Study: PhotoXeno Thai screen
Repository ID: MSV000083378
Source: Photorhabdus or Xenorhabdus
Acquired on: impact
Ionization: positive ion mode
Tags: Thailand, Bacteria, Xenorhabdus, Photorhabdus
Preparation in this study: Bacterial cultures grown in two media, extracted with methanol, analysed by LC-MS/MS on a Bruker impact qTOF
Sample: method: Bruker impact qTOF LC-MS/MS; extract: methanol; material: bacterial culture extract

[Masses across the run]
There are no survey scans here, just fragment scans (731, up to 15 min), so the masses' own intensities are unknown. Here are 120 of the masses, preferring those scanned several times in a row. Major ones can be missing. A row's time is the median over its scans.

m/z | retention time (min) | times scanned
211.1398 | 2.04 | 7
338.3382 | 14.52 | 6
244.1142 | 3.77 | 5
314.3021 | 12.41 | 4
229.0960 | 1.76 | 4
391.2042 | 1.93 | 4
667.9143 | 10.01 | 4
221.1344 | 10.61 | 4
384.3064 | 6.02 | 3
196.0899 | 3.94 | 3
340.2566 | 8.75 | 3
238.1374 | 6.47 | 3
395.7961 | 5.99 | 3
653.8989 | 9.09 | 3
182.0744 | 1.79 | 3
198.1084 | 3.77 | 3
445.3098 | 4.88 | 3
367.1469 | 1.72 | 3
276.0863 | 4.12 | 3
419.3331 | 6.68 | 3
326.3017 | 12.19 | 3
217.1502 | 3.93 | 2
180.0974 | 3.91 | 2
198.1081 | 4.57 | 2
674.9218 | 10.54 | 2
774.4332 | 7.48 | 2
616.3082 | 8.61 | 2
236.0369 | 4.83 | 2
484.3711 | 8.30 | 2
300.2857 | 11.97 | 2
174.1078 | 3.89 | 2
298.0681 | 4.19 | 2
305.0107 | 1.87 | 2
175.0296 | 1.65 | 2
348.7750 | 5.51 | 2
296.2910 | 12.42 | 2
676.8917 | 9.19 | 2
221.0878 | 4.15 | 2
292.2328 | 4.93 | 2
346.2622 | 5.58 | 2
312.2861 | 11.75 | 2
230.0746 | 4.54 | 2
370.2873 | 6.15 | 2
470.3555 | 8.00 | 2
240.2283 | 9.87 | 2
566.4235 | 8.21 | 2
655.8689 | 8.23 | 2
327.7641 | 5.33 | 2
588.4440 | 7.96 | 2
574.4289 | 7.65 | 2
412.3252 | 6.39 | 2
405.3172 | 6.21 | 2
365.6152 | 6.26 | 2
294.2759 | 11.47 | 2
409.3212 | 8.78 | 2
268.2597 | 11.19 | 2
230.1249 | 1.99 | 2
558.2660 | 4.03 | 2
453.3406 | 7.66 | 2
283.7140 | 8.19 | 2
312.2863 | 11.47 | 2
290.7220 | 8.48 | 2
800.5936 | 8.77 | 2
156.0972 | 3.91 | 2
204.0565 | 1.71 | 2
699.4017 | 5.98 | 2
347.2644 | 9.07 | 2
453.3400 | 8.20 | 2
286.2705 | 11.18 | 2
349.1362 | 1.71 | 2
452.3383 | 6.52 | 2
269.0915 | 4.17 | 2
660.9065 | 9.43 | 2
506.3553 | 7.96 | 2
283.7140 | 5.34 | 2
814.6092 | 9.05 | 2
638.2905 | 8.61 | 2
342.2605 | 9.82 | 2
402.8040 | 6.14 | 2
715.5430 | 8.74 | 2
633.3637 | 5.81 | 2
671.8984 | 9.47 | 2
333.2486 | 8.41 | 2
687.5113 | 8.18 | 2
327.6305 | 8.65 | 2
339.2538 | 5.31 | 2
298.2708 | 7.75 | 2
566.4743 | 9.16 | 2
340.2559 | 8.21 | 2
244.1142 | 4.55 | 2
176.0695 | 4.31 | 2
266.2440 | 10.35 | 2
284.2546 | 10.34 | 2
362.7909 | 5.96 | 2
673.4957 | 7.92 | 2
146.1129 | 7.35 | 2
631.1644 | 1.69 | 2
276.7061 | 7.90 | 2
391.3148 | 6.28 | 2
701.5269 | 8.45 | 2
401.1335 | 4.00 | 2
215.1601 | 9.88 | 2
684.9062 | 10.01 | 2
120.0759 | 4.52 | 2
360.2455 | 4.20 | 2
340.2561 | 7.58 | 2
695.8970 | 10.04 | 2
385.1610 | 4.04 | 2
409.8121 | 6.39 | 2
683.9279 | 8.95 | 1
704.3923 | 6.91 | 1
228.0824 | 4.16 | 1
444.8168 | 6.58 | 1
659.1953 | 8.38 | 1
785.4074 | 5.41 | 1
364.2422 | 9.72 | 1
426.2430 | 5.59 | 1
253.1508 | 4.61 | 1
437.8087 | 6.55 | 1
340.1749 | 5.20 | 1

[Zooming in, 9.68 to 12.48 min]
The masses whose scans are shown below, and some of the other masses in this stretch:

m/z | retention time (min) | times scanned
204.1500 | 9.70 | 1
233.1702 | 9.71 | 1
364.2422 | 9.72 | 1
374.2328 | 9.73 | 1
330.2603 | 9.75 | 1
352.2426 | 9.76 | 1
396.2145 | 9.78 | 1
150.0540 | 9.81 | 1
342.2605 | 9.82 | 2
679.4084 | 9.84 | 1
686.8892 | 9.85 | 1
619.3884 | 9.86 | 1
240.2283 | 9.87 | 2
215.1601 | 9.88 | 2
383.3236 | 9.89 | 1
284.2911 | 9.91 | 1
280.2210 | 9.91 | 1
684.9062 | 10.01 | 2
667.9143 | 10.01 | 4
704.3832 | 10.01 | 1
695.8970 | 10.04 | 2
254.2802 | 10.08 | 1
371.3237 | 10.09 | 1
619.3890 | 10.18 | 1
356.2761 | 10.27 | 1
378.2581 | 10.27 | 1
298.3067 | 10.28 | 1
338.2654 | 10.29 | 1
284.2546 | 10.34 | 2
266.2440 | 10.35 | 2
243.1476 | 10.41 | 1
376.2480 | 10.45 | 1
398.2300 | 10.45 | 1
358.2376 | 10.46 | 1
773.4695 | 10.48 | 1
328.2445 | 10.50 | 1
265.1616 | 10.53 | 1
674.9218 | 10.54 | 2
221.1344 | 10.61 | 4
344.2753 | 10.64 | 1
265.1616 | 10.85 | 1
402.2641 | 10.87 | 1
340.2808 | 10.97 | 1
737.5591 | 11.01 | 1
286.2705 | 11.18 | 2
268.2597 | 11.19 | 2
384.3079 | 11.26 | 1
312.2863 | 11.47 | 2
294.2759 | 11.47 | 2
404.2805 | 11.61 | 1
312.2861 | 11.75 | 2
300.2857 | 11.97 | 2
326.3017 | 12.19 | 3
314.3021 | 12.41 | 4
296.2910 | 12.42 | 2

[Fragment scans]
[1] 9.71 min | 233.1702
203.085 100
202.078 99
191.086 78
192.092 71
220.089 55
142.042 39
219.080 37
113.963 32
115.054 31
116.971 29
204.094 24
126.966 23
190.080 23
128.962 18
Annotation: Not annotated.

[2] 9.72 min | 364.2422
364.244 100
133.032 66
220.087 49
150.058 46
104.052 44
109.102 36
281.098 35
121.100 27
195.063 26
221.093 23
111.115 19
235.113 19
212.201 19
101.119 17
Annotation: Tentative composition C19H35NNaO4+. This ion alone may not settle the call. Much of the strong signal is not assigned to this ion.

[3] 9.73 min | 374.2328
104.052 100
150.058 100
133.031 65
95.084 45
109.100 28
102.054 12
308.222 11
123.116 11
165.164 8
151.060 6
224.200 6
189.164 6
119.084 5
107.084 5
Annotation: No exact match. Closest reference: 3-hydroxytetradecanoyl cysteine, CCCCCCCCCCCC(O)CC(=O)NC(CS)C(=O)O ([M+H]+ 348.2203), shifted by +26.0157 (+C2H2). Ion C19H36NO4S+, neutral C19H35NO4S. Most simply C2H2 more (two carbons and a double bond), position undetermined. Treat the relationship as a lead only.
Annotated peaks: 95.084: C7H11+ | 102.054: C4H8NO2+ | 104.052: C4H10NS+ | 107.084: C8H11+ | 109.100: C8H13+ | 119.084: C9H11+ | 123.116: C9H15+ | 133.031: C5H9O2S+ | 150.058: C5H12NO2S+ | 224.200: C14H26NO+

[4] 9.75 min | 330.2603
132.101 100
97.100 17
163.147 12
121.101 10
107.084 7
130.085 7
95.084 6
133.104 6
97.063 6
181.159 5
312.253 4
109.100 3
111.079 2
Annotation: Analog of 3-hydroxy-C12 homoserine lactone (CCCCCCCCCC(O)CC(=O)NC1CCOC1=O); mass difference +30.0470, +C2H6. Likely C18H35NO4, observed as [M+H]+. The link is tentative.
Annotated peaks: 95.084: C7H11+ | 97.063: C6H9O+ | 97.100: C7H13+ | 107.084: C8H11+ | 109.100: C8H13+ | 111.079: C7H11O+ | 121.101: C9H13+ | 132.101: C6H14NO2+ | 163.147: C12H19+ | 181.159: C12H21O+ | 312.253: C18H34NO3+ (loss of H2O)

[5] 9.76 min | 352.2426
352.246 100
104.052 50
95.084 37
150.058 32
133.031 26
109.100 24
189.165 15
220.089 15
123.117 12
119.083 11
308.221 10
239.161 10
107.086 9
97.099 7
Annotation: Appears at about the same time as scan 4, and the two masses fit one molecule, C18H35NO4, as [M+H]+ there and [M+Na]+ here. That would make the ion C18H35NNaO4+.
Annotated peaks: 97.099: C7H13+ | 107.086: C8H11+ | 123.117: C9H15+ | 189.165: C14H21+ | 352.246: precursor

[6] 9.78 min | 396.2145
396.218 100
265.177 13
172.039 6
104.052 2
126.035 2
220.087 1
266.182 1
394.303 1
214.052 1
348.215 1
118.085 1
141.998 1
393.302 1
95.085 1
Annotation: Appears at about the same time as scan 3, and the two masses fit one molecule, C19H35NO4S, as [M+H]+ there and [M+Na]+ here. Without that clue: Fragments with one fitting formula: 118.085 C5H12NO2+. Ranked ion formulas (unconfirmed): C16H34N3O6S+ 0.11.

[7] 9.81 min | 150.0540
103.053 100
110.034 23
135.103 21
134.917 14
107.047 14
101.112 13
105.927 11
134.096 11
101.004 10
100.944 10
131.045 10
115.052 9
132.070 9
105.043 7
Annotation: Tentative composition C8H8NO2+.

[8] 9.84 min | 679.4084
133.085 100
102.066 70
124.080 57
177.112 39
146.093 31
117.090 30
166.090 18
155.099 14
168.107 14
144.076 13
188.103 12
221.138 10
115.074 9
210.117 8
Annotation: [M+H]+ of C30H62O16; probably HO-PEG15-OH, OCCOCCOCCOCCOCCOCCOCCOCCOCCOCCOCCOCCOCCOCCOCCO or a near isomer. Confidence 0.86. Class: Organooxygen compounds.
Annotated peaks: 115.074: C6H11O2+ | 117.090: C6H13O2+ | 133.085: C6H13O3+ | 177.112: C8H17O4+ | 221.138: C10H21O5+
Structure candidates for C30H62O16 [M+H]+, most likely first: HO-PEG15-OH, OCCOCCOCCOCCOCCOCCOCCOCCOCCOCCOCCOCCOCCOCCOCCO: 30% | none of these: 70%

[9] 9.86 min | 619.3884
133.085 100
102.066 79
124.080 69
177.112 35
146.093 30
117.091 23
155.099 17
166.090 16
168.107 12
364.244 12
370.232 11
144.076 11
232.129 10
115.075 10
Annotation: Tentative composition C28H59O14+. Confidence 0.56.
Annotated peaks: 115.075: C6H11O2+ | 117.091: C6H13O2+ | 133.085: C6H13O3+ | 177.112: C8H17O4+

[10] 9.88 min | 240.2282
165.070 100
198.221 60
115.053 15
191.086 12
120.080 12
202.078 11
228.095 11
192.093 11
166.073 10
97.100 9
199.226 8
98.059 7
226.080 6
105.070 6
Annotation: Tentative composition C15H30NO+. A better scan would help confirm this. Much of the strong signal is not assigned to this ion.

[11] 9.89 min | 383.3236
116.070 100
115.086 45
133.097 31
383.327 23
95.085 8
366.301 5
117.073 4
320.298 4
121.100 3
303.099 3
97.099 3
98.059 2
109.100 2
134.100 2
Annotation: Likely formula C22H42N2O3 ([M+H]+, ion C22H43N2O3+). Confidence 0.99.
Annotated peaks: 95.085: C7H11+ | 115.086: C5H11N2O+ | 116.070: C5H10NO2+ | 133.097: C5H13N2O2+ | 366.301: C22H40NO3+ (loss of NH3) | 383.327: precursor

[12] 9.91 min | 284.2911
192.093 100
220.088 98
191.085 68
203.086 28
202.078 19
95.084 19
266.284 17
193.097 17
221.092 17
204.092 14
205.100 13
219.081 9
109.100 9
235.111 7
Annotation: Tentative composition C18H38NO+. A better scan would help confirm this. Much of the strong signal is not assigned to this ion.

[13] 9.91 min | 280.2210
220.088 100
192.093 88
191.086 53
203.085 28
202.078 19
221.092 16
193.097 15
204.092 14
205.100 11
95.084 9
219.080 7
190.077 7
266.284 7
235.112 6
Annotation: Tentative composition C15H31NNaO2+. This ion alone may not settle the call. Much of the strong signal is not assigned to this ion.

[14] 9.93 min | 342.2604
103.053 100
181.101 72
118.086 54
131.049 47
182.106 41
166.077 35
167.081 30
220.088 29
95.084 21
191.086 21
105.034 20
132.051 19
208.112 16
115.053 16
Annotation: Tentative composition C19H36NO4+. A better scan would help confirm this. Confidence 0.75.
Annotated peaks: 95.084: C7H11+ | 103.053: C8H7+ | 105.034: C7H5O+ | 115.053: C9H7+ | 118.086: C5H12NO2+ | 131.049: C9H7O+ | 181.101: C14H13+

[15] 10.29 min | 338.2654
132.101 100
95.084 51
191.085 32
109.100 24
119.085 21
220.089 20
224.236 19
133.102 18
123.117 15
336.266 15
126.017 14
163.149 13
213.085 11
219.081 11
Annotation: The ion is C20H36NO3+. Confidence 0.95.
Annotated peaks: 95.084: C7H11+ | 109.100: C8H13+ | 119.085: C9H11+ | 123.117: C9H15+ | 126.017: C5H4NO3+ | 132.101: C6H14NO2+ | 224.236: C15H30N+

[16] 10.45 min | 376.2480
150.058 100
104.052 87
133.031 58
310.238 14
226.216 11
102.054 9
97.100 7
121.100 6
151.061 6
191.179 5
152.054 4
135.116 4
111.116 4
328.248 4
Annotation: Likely formula C19H37NO4S ([M+H]+, ion C19H38NO4S+). Confidence 0.89. Class: Carboxylic acids and derivatives.
Annotated peaks: 97.100: C7H13+ | 102.054: C4H8NO2+ | 104.052: C4H10NS+ | 111.116: C8H15+ | 121.100: C9H13+ | 133.031: C5H9O2S+ | 135.116: C10H15+ | 150.058: C5H12NO2S+ | 191.179: C14H23+ | 226.216: C14H28NO+ | 310.238: C18H32NO3+
Structure candidates for C19H37NO4S [M+H]+, most likely first: 3-hydroxytetradecanoyl methionine, CCCCCCCCCCCC(O)CC(=O)NC(CCSC)C(=O)O (in silico): 21% | none of these: 79%

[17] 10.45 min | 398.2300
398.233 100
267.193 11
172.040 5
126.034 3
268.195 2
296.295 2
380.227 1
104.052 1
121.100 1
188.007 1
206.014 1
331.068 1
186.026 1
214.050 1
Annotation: Elutes with scan 16, and together they fit one molecule, C19H37NO4S, as [M+H]+ there and [M+Na]+ here. That would make the ion C19H37NNaO4S+.
Annotated peaks: 104.052: C4H10NS+ | 121.100: C9H13+ | 398.233: precursor
Structure candidates for C19H37NO4S [M+Na]+, most likely first: 3-hydroxytetradecanoyl methionine, CCCCCCCCCCCC(O)CC(=O)NC(CCSC)C(=O)O (in silico): 17% | none of these: 83%

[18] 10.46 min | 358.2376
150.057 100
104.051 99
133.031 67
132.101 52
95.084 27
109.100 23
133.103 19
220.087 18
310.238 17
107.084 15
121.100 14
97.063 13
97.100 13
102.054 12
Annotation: Appears at about the same time as scan 16, and together they fit one molecule, C19H37NO4S, as [M+H]+ there and [M+H-H2O]+ here. So this ion is probably C19H36NO3S+.
Annotated peaks: 95.084: C7H11+ | 97.063: C6H9O+ | 97.100: C7H13+ | 102.054: C4H8NO2+ | 104.051: C4H10NS+ | 107.084: C8H11+ | 109.100: C8H13+ | 121.100: C9H13+ | 132.101: C6H14NO2+ | 133.031: C5H9O2S+ | 150.057: C5H12NO2S+ | 310.238: C18H32NO3+ (loss of CH4S)

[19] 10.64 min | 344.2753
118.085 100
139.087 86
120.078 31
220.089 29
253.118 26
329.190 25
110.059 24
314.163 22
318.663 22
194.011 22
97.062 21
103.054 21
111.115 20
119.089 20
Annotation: Tentative composition C19H38NO4+. A better scan would help confirm this. Much of the strong signal is not assigned to this ion.

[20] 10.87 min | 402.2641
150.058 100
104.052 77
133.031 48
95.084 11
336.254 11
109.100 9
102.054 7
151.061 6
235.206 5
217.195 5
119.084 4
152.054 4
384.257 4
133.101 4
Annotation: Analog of 3-hydroxytetradecanoyl methionine (CCCCCCCCCCCC(O)CC(=O)NC(CCSC)C(=O)O); mass difference +26.0157, +C2H2. So [M+H]+ of C21H39NO4S. Probably C2H2 more (two carbons and a double bond); the site is not known. The formula is firmer than the structure.
Annotated peaks: 95.084: C7H11+ | 102.054: C4H8NO2+ | 104.052: C4H10NS+ | 109.100: C8H13+ | 119.084: C9H11+ | 133.031: C5H9O2S+ | 133.101: C10H13+ | 150.058: C5H12NO2S+ | 235.206: C16H27O+ | 384.257: C21H38NO3S+ (loss of H2O)

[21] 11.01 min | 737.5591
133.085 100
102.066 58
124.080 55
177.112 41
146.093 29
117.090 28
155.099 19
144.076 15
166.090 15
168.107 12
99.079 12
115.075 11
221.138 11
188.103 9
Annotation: Tentative composition C40H78N2NaO8+. This ion alone may not settle the call. Confidence 0.73.
Annotated peaks: 99.079: C6H11O+ | 115.075: C6H11O2+ | 117.090: C6H13O2+ | 144.076: C8H11NNa+ | 146.093: C8H13NNa+ | 188.103: C10H15NNaO+

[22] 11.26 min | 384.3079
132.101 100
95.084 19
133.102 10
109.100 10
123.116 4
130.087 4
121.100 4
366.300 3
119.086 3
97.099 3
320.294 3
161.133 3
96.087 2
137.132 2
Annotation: Tentative composition C22H42NO4+. Confidence 0.89.
Annotated peaks: 95.084: C7H11+ | 109.100: C8H13+ | 123.116: C9H15+ | 132.101: C6H14NO2+

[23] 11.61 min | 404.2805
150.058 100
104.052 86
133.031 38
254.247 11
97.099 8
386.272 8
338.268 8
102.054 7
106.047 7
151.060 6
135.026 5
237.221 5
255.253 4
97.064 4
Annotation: Likely formula C21H41NO4S ([M+H]+, ion C21H42NO4S+). Confidence 0.99.
Annotated peaks: 97.064: C6H9O+ | 97.099: C7H13+ | 102.054: C4H8NO2+ | 104.052: C4H10NS+ | 133.031: C5H9O2S+ | 135.026: C8H7S+ | 150.058: C5H12NO2S+ | 237.221: C16H29O+ | 254.247: C16H32NO+ | 338.268: C20H36NO3+ | 386.272: C21H40NO3S+ (loss of H2O)

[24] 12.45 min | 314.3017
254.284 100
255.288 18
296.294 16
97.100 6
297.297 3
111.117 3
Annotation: Likely formula C19H39NO2 ([M+H]+, ion C19H40NO2+). Confidence 0.99.
Annotated peaks: 97.100: C7H13+ | 254.284: C17H36N+ (loss of C2H4O2) | 296.294: C19H38NO+ (loss of H2O)
Structure candidates for C19H39NO2 [M+H]+, most likely first: CCCCCCCCCCCCCCC(O)C(C)NC(C)=O (in silico): 10% | none of these: 90%

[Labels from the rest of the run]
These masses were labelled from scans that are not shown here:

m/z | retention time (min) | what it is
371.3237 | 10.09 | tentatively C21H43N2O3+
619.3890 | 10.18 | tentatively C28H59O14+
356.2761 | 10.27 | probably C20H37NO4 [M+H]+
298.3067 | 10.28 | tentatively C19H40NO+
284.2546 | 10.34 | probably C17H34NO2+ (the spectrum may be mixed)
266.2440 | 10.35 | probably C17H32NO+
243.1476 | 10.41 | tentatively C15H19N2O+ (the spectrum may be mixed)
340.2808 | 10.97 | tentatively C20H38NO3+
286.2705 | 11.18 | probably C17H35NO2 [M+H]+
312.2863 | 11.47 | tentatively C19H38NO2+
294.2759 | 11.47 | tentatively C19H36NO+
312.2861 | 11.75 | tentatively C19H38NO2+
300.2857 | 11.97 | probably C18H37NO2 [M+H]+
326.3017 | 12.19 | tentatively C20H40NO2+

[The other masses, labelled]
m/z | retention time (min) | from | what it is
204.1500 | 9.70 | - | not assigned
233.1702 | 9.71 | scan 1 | not assigned
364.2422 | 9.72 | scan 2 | tentatively C19H35NNaO4+ (the spectrum may be mixed)
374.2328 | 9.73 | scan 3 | probably C19H35NO4S [M+H]+
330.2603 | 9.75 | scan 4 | probably C18H35NO4 [M+H]+
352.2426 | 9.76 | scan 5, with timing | probably [M+Na]+ of the molecule that gives 330.2603 (C18H35NO4)
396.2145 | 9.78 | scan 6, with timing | probably [M+Na]+ of the molecule that gives 374.2328 (C19H35NO4S)
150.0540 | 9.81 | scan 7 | tentatively C8H8NO2+
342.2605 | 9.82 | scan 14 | tentatively C19H36NO4+
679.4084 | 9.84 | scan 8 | likely HO-PEG15-OH or an isomer, C30H62O16 [M+H]+, usually a lab contaminant
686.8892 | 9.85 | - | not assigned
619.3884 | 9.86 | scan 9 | tentatively C28H59O14+
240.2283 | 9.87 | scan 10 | tentatively C15H30NO+ (the spectrum may be mixed)
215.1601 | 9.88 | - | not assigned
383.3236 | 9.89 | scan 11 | probably C22H42N2O3 [M+H]+
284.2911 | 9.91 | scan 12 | tentatively C18H38NO+ (the spectrum may be mixed)
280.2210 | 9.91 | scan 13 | tentatively C15H31NNaO2+ (the spectrum may be mixed)
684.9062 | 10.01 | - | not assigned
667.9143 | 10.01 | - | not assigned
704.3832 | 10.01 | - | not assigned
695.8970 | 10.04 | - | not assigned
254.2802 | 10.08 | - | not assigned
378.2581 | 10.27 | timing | probably [M+Na]+ of the molecule that gives 356.2761 (C20H37NO4)
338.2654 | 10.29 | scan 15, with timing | probably [M+H-H2O]+ of the molecule that gives 356.2761 (C20H37NO4)
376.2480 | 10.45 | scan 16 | probably C19H37NO4S [M+H]+
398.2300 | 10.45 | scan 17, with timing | probably [M+Na]+ of the molecule that gives 376.2480 (C19H37NO4S)
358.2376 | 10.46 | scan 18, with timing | probably [M+H-H2O]+ of the molecule that gives 376.2480 (C19H37NO4S)
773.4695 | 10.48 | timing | probably [2M+Na]+ of the molecule that gives 376.2480 (C19H37NO4S)
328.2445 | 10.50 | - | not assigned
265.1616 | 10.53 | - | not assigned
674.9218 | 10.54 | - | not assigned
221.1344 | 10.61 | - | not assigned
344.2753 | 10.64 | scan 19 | tentatively C19H38NO4+ (the spectrum may be mixed)
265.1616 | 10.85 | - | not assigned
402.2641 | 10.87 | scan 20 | probably C21H39NO4S [M+H]+
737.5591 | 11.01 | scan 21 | tentatively C40H78N2NaO8+
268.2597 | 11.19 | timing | probably [M+H-H2O]+ of the molecule that gives 286.2705 (C17H35NO2)
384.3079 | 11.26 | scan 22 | tentatively C22H42NO4+
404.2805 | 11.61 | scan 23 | probably C21H41NO4S [M+H]+
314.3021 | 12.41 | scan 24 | probably C19H39NO2 [M+H]+
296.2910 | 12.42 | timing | probably [M+H-H2O]+ of the molecule that gives 314.3021 (C19H39NO2)

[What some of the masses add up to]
- At 9.73 min, 2 masses probably come from one molecule, C19H35NO4S: 374.2328 [M+H]+ and 396.2145 [M+Na]+.
- At 9.75 min, 2 masses probably come from one molecule, C18H35NO4: 330.2603 [M+H]+ and 352.2426 [M+Na]+.
- At 10.27 min, 3 masses probably come from one molecule, C20H37NO4: 356.2761 [M+H]+, 378.2581 [M+Na]+ and 338.2654 [M+H-H2O]+.
- At 10.45 min, 4 masses probably come from one molecule, C19H37NO4S: 376.2480 [M+H]+, 398.2300 [M+Na]+, 358.2376 [M+H-H2O]+ and 773.4695 [2M+Na]+.
- At 11.18 min, 2 masses probably come from one molecule, C17H35NO2: 286.2705 [M+H]+ and 268.2597 [M+H-H2O]+.
- At 12.41 min, 2 masses probably come from one molecule, C19H39NO2: 314.3021 [M+H]+ and 296.2910 [M+H-H2O]+.